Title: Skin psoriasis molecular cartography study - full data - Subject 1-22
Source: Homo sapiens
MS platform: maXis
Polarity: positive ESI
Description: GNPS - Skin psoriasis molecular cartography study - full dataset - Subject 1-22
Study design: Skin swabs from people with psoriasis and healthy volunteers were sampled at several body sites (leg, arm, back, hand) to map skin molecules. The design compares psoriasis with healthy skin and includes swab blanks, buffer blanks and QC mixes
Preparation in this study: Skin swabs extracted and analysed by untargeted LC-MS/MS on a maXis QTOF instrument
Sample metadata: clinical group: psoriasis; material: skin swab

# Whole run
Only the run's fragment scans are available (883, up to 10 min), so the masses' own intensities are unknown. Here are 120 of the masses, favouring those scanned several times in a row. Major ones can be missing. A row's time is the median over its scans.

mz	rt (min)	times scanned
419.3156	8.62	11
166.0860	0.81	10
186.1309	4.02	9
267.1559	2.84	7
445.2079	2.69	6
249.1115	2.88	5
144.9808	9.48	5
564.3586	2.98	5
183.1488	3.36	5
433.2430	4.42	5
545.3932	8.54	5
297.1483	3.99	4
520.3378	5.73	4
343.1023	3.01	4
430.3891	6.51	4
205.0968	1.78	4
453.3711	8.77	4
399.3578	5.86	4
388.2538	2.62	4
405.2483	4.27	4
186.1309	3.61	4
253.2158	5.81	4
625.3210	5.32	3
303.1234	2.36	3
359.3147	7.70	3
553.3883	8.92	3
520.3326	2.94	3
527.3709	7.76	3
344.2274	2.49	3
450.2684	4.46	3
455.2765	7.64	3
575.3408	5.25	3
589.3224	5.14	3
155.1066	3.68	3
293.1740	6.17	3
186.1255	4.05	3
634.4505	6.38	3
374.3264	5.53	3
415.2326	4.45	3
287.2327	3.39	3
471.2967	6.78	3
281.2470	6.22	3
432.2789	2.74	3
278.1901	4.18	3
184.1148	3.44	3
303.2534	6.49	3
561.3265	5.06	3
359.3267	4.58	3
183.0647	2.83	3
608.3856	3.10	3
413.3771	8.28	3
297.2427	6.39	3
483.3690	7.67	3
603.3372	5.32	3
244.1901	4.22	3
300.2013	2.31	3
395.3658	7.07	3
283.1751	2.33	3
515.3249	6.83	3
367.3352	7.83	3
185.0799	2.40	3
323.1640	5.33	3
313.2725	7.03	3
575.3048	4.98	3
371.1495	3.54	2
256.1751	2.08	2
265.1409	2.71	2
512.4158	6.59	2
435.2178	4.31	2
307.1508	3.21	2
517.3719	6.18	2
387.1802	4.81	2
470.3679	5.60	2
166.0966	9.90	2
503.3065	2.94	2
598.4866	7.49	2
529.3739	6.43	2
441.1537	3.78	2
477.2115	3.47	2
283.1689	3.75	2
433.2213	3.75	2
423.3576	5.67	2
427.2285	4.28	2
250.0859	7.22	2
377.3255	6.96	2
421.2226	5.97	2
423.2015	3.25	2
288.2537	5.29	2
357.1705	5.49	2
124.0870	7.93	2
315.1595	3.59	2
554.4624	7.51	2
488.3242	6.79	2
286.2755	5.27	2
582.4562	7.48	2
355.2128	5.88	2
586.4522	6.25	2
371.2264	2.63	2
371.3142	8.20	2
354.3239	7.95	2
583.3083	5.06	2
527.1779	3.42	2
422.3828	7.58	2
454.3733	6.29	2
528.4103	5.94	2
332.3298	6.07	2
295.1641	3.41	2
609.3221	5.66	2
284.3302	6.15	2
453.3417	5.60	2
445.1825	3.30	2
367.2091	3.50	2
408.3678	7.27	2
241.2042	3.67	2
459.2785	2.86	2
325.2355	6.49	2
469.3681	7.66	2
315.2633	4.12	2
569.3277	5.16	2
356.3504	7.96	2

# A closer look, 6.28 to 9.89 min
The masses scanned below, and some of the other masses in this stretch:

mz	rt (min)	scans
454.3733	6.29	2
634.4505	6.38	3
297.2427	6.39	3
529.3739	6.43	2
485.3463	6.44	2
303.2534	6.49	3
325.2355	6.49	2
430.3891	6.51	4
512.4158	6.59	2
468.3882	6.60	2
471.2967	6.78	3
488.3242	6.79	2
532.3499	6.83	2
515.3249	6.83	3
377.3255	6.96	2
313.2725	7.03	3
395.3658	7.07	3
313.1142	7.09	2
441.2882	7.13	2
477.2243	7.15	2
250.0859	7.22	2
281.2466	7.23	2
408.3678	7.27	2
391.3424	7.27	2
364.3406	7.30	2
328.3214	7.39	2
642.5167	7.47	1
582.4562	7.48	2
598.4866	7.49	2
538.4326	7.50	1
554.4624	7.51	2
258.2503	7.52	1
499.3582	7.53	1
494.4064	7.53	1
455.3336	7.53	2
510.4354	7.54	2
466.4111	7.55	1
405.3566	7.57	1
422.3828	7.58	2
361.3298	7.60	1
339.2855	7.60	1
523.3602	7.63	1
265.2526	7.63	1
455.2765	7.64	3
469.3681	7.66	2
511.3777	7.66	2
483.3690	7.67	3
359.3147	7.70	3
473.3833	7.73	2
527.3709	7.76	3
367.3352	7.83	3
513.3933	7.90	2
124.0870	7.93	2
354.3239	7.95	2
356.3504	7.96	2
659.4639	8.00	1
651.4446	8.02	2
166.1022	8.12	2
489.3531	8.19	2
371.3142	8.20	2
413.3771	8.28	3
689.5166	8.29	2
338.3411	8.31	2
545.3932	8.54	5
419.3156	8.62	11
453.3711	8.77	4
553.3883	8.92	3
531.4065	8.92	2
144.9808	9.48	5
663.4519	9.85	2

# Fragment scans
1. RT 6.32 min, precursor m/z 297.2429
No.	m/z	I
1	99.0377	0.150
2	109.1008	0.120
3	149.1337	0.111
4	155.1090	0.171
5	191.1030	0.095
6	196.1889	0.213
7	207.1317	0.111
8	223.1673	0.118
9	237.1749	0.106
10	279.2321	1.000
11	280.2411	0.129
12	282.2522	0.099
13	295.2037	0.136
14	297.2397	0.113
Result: Ion C18H33O3+, likely [M+H]+ of C18H32O3; structure open.
Peak formulas, by exact mass:
- 297.2397 precursor
- 279.2321 C18H31O2+ (loss of H2O)
- 109.1008 C8H13+

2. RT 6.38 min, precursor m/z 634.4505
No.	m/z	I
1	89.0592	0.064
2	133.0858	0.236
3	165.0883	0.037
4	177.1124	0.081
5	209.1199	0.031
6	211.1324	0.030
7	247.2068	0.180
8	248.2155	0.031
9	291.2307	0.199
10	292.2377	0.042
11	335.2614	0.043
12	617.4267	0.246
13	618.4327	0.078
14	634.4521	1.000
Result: Tentatively Nonoxynol-9, CCCCCCCCCc1ccc(OCCOCCOCCOCCOCCOCCOCCOCCOCCO)cc1 (C33H60O10, [M+NH4]+).
Peak formulas, by exact mass:
- 634.4521 precursor
- 617.4267 C33H61O10+ (loss of NH3)
- 335.2614 C24H33N+•
- 292.2377 C19H32O2+•
- 291.2307 C19H31O2+
- 247.2068 C17H27O+
- 211.1324 C12H19O3+
- 209.1199 C15H15N+•
- 177.1124 C8H17O4+
- 133.0858 C6H13O3+
- 89.0592 C4H9O2+
Chance of each structure for C33H60O10 [M+NH4]+:
- Nonoxynol-9, CCCCCCCCCc1ccc(OCCOCCOCCOCCOCCOCCOCCOCCOCCO)cc1 (0.51)
- CCC(C)CCC(CC)c1ccc(OCCOCCOCCOCCOCCOCCOCCOCCOCCO)cc1 (0.07)
- CCC(C)CC(C)(CC)c1ccc(OCCOCCOCCOCCOCCOCCOCCOCCOCCO)cc1 (0.06)
- CCCCCCC(C)(C)c1ccc(OCCOCCOCCOCCOCCOCCOCCOCCOCCO)cc1 (0.05)
- none of these (0.31)

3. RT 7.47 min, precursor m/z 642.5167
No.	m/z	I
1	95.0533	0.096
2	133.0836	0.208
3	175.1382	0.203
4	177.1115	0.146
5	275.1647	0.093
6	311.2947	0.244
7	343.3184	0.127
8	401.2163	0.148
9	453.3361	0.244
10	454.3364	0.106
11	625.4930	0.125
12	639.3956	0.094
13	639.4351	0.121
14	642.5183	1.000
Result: Tentative composition C33H72NO10+. A better scan would help confirm this.

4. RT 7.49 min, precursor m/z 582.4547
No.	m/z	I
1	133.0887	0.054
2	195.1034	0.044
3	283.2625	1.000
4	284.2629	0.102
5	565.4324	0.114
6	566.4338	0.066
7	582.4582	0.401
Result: Likely CCCCCCCCCCCCCCCC(=O)OCCOCCOCCOCCOCCOCCOCCO or a close isomer (C30H60O9, [M+NH4]+).
Peak formulas, by exact mass:
- 582.4582 precursor
- 565.4324 C30H61O9+ (loss of NH3)
- 283.2625 C18H35O2+

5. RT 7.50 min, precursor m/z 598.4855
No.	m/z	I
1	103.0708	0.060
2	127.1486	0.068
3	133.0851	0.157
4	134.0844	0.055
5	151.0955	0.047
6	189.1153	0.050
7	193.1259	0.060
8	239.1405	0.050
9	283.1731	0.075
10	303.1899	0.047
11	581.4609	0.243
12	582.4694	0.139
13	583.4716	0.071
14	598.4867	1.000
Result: Tentative composition C31H68NO9+. A better scan would help confirm this.

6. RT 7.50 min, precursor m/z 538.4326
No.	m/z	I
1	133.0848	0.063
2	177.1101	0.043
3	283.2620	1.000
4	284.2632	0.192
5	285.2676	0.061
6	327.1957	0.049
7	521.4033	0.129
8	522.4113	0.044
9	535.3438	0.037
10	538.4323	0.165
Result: Tentatively CCCCCCCCCCCCCCCC(=O)OCCOCCOCCOCCOCCOCCO or a related isomer (C28H56O8, [M+NH4]+).
Peak formulas, by exact mass:
- 538.4323 precursor
- 521.4033 C28H57O8+ (loss of NH3)
- 283.2620 C18H35O2+

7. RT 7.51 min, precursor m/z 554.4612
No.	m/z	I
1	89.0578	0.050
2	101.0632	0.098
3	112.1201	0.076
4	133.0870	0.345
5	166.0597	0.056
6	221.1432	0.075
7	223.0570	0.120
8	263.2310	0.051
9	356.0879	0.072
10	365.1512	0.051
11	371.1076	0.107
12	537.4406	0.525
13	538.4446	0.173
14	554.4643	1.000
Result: Ion formula C29H64NO8+; adduct and structure open. A better scan would help confirm this.

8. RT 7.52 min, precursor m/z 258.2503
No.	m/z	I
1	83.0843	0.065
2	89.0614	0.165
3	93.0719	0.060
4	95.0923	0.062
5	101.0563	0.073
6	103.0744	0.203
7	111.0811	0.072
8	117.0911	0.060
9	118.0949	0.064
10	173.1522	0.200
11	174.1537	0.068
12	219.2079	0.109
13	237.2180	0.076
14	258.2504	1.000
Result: No confident formula. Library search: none.

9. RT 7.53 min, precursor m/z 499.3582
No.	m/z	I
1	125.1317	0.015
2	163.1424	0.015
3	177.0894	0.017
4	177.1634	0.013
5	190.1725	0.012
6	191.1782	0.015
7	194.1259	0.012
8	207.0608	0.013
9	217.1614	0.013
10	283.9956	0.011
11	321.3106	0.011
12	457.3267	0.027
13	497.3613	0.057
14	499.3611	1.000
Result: Tentative composition C26H52NaO7+. Another ion of the same compound would help confirm this.

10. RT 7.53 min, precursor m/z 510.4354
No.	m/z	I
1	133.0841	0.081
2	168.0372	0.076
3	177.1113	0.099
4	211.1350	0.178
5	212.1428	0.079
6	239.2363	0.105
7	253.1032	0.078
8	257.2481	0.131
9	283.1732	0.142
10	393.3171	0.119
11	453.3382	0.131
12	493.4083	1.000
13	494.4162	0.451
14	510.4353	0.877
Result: Tentatively CCCCCCCCCCCCCCCOCCOCCOCCOCCOCCOCCO or a related isomer (C27H56O7, [M+NH4]+). A better scan would help confirm this.
Peak formulas, by exact mass:
- 510.4353 precursor
- 493.4083 C27H57O7+ (loss of NH3)
- 283.1732 C12H27O7+
- 257.2481 C16H33O2+
- 239.2363 C16H31O+

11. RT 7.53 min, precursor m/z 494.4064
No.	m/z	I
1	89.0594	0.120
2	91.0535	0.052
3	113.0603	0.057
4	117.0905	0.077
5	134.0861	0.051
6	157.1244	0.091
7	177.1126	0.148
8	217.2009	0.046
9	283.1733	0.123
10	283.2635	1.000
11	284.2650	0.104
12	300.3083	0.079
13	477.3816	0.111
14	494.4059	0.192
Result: Ion formula C26H56NO7+; adduct and structure open. A better scan would help confirm this.

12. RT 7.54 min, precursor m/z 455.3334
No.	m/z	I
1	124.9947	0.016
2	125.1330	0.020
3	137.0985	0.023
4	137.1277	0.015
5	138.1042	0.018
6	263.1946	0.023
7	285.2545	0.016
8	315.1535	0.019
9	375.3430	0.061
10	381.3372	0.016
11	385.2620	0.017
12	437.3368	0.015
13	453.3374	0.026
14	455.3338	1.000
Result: Tentative composition C24H48NaO6+. Another ion of the same compound would help confirm this.

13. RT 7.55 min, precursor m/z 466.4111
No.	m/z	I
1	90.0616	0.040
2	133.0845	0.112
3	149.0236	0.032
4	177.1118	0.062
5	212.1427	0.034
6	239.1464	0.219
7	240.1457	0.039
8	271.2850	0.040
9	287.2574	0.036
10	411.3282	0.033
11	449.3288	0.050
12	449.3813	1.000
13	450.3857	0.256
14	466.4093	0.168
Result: Tentatively CCCCCCCCCCCCCCCOCCOCCOCCOCCOCCO or a related isomer (C25H52O6, [M+NH4]+). Class: Organooxygen compounds.
Peak formulas, by exact mass:
- 466.4093 precursor
- 449.3813 C25H53O6+ (loss of NH3)

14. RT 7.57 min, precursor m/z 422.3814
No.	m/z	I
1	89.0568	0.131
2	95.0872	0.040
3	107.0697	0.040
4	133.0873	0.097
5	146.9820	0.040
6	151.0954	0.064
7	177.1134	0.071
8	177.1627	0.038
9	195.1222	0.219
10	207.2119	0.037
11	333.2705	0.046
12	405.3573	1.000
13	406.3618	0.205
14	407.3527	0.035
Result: Tentatively 2-[2-[2-(2-pentadecoxyethoxy)ethoxy]ethoxy]ethanol, CCCCCCCCCCCCCCCOCCOCCOCCOCCO or a related isomer (C23H48O5, [M+NH4]+).
Peak formulas, by exact mass:
- 405.3573 C23H49O5+ (loss of NH3)
- 195.1222 C8H19O5+
- 151.0954 C6H15O4+
- 107.0697 C4H11O3+

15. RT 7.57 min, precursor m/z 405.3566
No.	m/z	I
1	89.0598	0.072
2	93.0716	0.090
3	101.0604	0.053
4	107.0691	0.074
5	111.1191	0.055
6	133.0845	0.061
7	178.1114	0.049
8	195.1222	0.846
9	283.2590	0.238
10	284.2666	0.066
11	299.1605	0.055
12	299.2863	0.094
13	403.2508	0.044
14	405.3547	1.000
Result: Elutes with scan 14, and together they fit one molecule, C23H48O5, as [M+NH4]+ there and [M+H]+ here. The ion is then C23H49O5+.
Peak formulas, by exact mass:
- 405.3547 precursor
- 195.1222 C8H19O5+
- 107.0691 C4H11O3+
- 101.0604 C5H9O2+
Chance of each structure for C23H48O5 [M+H]+:
- 2-[2-[2-(2-pentadecoxyethoxy)ethoxy]ethoxy]ethanol, CCCCCCCCCCCCCCCOCCOCCOCCOCCO (0.25)
- 2-[2-[2-(4-tridecoxybutoxy)ethoxy]ethoxy]ethanol, CCCCCCCCCCCCCOCCCCOCCOCCOCCO (0.04)
- 1-[2-[2-[2-(2-pentoxyethoxy)ethoxy]ethoxy]ethoxy]decane, CCCCCCCCCCOCCOCCOCCOCCOCCCCC (0.04)
- 1-[2-[2-[2-(2-heptoxyethoxy)ethoxy]ethoxy]ethoxy]octane, CCCCCCCCOCCOCCOCCOCCOCCCCCCC (0.03)
- 2-[2-[2-(2-pentadecan-8-yloxyethoxy)ethoxy]ethoxy]ethanol, CCCCCCCC(CCCCCCC)OCCOCCOCCOCCO (0.03)
- none of these (0.61)

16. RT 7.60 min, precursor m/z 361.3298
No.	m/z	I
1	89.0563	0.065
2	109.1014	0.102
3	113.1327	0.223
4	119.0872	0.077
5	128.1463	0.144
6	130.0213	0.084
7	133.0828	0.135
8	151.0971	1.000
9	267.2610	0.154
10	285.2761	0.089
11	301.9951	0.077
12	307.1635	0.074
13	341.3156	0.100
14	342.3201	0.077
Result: Tentatively 2-[2-(2-pentadecoxyethoxy)ethoxy]ethanol, CCCCCCCCCCCCCCCOCCOCCOCCO or a related isomer (C21H44O4, [M+H]+).
Peak formulas, by exact mass:
- 151.0971 C6H15O4+
- 113.1327 C8H17+
- 109.1014 C8H13+

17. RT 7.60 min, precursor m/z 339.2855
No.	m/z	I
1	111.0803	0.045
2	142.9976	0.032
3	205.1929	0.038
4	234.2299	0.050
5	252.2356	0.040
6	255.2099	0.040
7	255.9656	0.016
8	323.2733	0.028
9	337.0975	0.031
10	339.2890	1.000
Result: Ion C19H40NaO3+, likely [M+Na]+ of C19H40O3; structure open. Another ion of the same compound would help confirm this.
Peak formulas, by exact mass:
- 339.2890 precursor
- 111.0803 C7H11O+

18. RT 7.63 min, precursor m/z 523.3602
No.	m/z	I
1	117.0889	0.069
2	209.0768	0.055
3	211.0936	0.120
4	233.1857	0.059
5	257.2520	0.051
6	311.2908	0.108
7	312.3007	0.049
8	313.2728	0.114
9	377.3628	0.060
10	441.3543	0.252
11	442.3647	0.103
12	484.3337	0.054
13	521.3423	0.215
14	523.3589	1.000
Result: Ion formula C28H52NaO7+; adduct and structure open. A better scan would help confirm this.

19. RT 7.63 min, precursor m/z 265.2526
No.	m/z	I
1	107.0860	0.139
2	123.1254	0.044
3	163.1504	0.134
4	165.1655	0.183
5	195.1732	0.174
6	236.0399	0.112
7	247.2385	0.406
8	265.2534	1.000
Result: Ion formula C18H33O+; adduct and structure open.

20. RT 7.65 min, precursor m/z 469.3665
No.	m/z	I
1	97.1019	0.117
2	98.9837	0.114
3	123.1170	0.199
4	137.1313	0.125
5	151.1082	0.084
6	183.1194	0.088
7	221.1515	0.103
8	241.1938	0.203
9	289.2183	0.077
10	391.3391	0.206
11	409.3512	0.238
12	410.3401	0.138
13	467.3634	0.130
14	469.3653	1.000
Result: Tentative composition C31H49O3+.

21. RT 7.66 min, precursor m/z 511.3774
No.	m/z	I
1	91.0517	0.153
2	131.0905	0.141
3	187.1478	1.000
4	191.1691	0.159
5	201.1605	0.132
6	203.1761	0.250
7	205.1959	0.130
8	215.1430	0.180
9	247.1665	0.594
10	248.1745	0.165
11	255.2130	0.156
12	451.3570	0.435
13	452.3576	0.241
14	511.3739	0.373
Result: Tentative composition C33H51O4+.

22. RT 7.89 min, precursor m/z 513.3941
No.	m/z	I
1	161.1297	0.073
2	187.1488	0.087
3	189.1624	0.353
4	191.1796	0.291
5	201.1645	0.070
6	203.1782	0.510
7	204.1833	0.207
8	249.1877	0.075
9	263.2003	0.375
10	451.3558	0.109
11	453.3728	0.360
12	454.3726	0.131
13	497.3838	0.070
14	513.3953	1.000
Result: Ion formula C33H53O4+; adduct and structure open.
Peak formulas, by exact mass:
- 513.3953 precursor
- 453.3728 C31H49O2+ (loss of C2H4O2)
- 451.3558 C31H47O2+ (loss of C2H6O2)
- 263.2003 C17H27O2+
- 203.1782 C15H23+
- 201.1645 C15H21+
- 191.1796 C14H23+
- 189.1624 C14H21+
- 187.1488 C14H19+

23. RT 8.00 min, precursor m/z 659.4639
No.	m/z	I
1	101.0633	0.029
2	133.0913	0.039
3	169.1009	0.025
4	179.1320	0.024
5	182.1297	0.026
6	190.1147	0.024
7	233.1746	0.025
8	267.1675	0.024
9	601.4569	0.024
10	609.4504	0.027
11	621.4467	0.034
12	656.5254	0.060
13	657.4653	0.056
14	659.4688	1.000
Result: Tentative composition C36H65O10+. What was isolated is the M+2 isotope of that ion.

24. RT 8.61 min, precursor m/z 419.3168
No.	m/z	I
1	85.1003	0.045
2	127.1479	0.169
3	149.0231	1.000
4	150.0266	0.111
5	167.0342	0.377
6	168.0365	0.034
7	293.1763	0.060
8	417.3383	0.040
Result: Ion C26H43O4+, likely [M+H]+ of C26H42O4; structure open. Class: Benzene and substituted derivatives.
Peak formulas, by exact mass:
- 293.1763 C17H25O4+
- 167.0342 C8H7O4+
- 149.0231 C8H5O3+
- 127.1479 C9H19+
- 85.1003 C6H13+
Chance of each structure for C26H42O4 [M+H]+:
- bis(4,6-dimethylheptan-2-yl) benzene-1,2-dicarboxylate, CC(C)CC(C)CC(C)OC(=O)c1ccccc1C(=O)OC(C)CC(C)CC(C)C (0.34)
- Di(2,6-dimethyl-4-heptyl) phthalate, CC(C)CC(CC(C)C)OC(=O)c1ccccc1C(=O)OC(CC(C)C)CC(C)C (0.05)
- Diisononyl phthalate, CC(C)CCCCCCOC(=O)c1ccccc1C(=O)OCCCCCCC(C)C (0.05)
- none of these (0.56)

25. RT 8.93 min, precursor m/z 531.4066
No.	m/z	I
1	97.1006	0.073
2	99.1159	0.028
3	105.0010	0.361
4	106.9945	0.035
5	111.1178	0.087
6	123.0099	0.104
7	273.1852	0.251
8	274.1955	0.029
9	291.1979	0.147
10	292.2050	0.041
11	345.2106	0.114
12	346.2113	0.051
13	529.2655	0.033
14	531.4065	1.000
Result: C30H58O5S, [M+H]+: CCCCCCCCCCCCOC(=O)CCSCCC(=O)OCCCCCCC(O)CCCCC or an isomer (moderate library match). Chain isomers are possible.
Peak formulas, by exact mass:
- 531.4065 precursor
- 345.2106 C18H33O4S+
- 291.1979 C15H31O3S+
- 273.1852 C18H25O2+
- 123.0099 C3H7O3S+
- 111.1178 C8H15+
- 105.0010 C3H5O2S+
- 99.1159 C7H15+
- 97.1006 C7H13+

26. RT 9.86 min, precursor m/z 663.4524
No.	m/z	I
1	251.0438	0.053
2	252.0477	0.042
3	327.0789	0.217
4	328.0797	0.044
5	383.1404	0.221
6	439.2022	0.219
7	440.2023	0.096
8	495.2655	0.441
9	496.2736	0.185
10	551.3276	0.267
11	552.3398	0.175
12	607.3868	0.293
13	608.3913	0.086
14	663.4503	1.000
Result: Tentative: Tris(2,4-di-tert-butylphenyl)phosphate (C42H63O4P, [M+H]+), c1cc(C(C)(C)C)cc(C(C)(C)C)c1OP(=O)(Oc1ccc(C(C)(C)C)cc1C(C)(C)C)Oc1ccc(C(C)(C)C)cc1C(C)(C)C, or a close isomer.
Peak formulas, by exact mass:
- 663.4503 precursor
- 607.3868 C38H56O4P+ (loss of C4H8)
- 551.3276 C34H48O4P+
- 496.2736 C30H41O4P+•
- 495.2655 C30H40O4P+
- 439.2022 C26H32O4P+
- 383.1404 C22H24O4P+

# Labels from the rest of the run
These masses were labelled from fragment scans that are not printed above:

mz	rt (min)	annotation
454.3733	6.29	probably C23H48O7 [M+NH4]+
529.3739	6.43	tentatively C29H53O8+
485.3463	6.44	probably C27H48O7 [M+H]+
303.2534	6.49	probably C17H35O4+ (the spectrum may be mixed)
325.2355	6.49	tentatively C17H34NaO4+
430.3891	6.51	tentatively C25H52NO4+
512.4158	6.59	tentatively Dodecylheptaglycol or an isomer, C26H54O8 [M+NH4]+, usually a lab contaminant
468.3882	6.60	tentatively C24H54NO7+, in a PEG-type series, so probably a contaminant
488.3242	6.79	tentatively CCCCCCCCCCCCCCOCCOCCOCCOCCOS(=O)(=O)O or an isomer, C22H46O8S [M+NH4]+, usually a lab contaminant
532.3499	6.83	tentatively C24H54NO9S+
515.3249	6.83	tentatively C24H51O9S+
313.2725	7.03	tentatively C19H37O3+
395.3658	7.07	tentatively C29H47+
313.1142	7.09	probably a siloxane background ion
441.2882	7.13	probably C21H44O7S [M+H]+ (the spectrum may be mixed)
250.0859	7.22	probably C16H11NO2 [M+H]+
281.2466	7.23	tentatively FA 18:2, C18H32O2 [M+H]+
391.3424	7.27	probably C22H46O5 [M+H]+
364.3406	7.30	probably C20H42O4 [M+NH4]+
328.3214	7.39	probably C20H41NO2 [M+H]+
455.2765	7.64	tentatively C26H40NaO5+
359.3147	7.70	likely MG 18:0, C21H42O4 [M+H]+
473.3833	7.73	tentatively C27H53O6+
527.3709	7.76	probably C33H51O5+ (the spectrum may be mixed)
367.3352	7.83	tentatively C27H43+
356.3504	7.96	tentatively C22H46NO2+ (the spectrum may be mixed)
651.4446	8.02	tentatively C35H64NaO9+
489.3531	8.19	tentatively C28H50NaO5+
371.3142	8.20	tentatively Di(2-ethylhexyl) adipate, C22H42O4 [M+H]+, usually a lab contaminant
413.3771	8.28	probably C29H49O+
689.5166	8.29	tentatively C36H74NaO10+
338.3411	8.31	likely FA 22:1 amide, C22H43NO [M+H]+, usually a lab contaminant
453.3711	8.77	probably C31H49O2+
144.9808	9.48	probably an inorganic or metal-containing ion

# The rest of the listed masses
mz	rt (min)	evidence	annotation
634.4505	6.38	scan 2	tentatively Nonoxynol-9, C33H60O10 [M+NH4]+, usually a lab contaminant
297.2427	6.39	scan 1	probably C18H32O3 [M+H]+
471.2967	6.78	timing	probably [M+H]+ of the molecule that gives 488.3242 (tentatively CCCCCCCCCCCCCCOCCOCCOCCOCCOS(=O)(=O)O or an isomer), usually a lab contaminant
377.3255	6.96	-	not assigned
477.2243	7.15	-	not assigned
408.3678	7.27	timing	probably [M+NH4]+ of the molecule that gives 391.3424 (C22H46O5)
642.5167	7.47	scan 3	tentatively C33H72NO10+, in a PEG-type series, so probably a contaminant
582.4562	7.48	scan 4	likely CCCCCCCCCCCCCCCC(=O)OCCOCCOCCOCCOCCOCCOCCO or an isomer, C30H60O9 [M+NH4]+, usually a lab contaminant
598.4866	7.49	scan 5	tentatively C31H68NO9+, in a PEG-type series, so probably a contaminant
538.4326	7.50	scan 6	tentatively CCCCCCCCCCCCCCCC(=O)OCCOCCOCCOCCOCCOCCO or an isomer, C28H56O8 [M+NH4]+, usually a lab contaminant
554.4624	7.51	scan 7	probably C29H64NO8+, in a PEG-type series, so probably a contaminant
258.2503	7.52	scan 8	not assigned
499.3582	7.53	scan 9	tentatively C26H52NaO7+
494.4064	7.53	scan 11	probably C26H56NO7+
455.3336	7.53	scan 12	tentatively C24H48NaO6+
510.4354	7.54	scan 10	tentatively CCCCCCCCCCCCCCCOCCOCCOCCOCCOCCOCCO or an isomer, C27H56O7 [M+NH4]+, usually a lab contaminant
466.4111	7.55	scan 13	tentatively CCCCCCCCCCCCCCCOCCOCCOCCOCCOCCO or an isomer, C25H52O6 [M+NH4]+, usually a lab contaminant
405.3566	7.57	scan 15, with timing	probably [M+H]+ of the molecule that gives 422.3828 (C23H48O5), usually a lab contaminant
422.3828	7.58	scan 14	tentatively 2-[2-[2-(2-pentadecoxyethoxy)ethoxy]ethoxy]ethanol or an isomer, C23H48O5 [M+NH4]+, usually a lab contaminant
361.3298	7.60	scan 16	tentatively 2-[2-(2-pentadecoxyethoxy)ethoxy]ethanol or an isomer, C21H44O4 [M+H]+, usually a lab contaminant
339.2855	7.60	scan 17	probably C19H40O3 [M+Na]+
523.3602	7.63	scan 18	probably C28H52NaO7+
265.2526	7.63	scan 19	probably C18H33O+
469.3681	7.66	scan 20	tentatively C31H49O3+
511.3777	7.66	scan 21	tentatively C33H51O4+
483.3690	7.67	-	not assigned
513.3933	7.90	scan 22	C33H53O4+
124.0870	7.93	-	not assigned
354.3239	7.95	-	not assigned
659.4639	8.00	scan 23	perhaps an isotope peak of C36H65O10+
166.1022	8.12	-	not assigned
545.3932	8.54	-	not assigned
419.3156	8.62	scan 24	probably C26H42O4 [M+H]+
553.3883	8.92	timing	probably [M+Na]+ of the molecule that gives 531.4065 (tentatively CCCCCCCCCCCCOC(=O)CCSCCC(=O)OCCCCCCC(O)CCCCC or an isomer), usually a lab contaminant
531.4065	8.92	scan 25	tentatively CCCCCCCCCCCCOC(=O)CCSCCC(=O)OCCCCCCC(O)CCCCC or an isomer, C30H58O5S [M+H]+, usually a lab contaminant
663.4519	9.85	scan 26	tentatively Tris(2,4-di-tert-butylphenyl)phosphate or an isomer, C42H63O4P [M+H]+, usually a lab contaminant

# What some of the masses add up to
- At 6.79 min, 2 masses probably come from one molecule, tentatively CCCCCCCCCCCCCCOCCOCCOCCOCCOS(=O)(=O)O or an isomer (C22H46O8S), usually a lab contaminant: 488.3242 [M+NH4]+ and 471.2967 [M+H]+.
- At 7.27 min, 2 masses probably come from one molecule, C22H46O5: 391.3424 [M+H]+ and 408.3678 [M+NH4]+.
- At 7.58 min, 2 masses probably come from one molecule, tentatively 2-[2-[2-(2-pentadecoxyethoxy)ethoxy]ethoxy]ethanol or an isomer (C23H48O5), usually a lab contaminant: 422.3828 [M+NH4]+ and 405.3566 [M+H]+.
- At 8.92 min, 2 masses probably come from one molecule, tentatively CCCCCCCCCCCCOC(=O)CCSCCC(=O)OCCCCCCC(O)CCCCC or an isomer (C30H58O5S), usually a lab contaminant: 531.4065 [M+H]+ and 553.3883 [M+Na]+.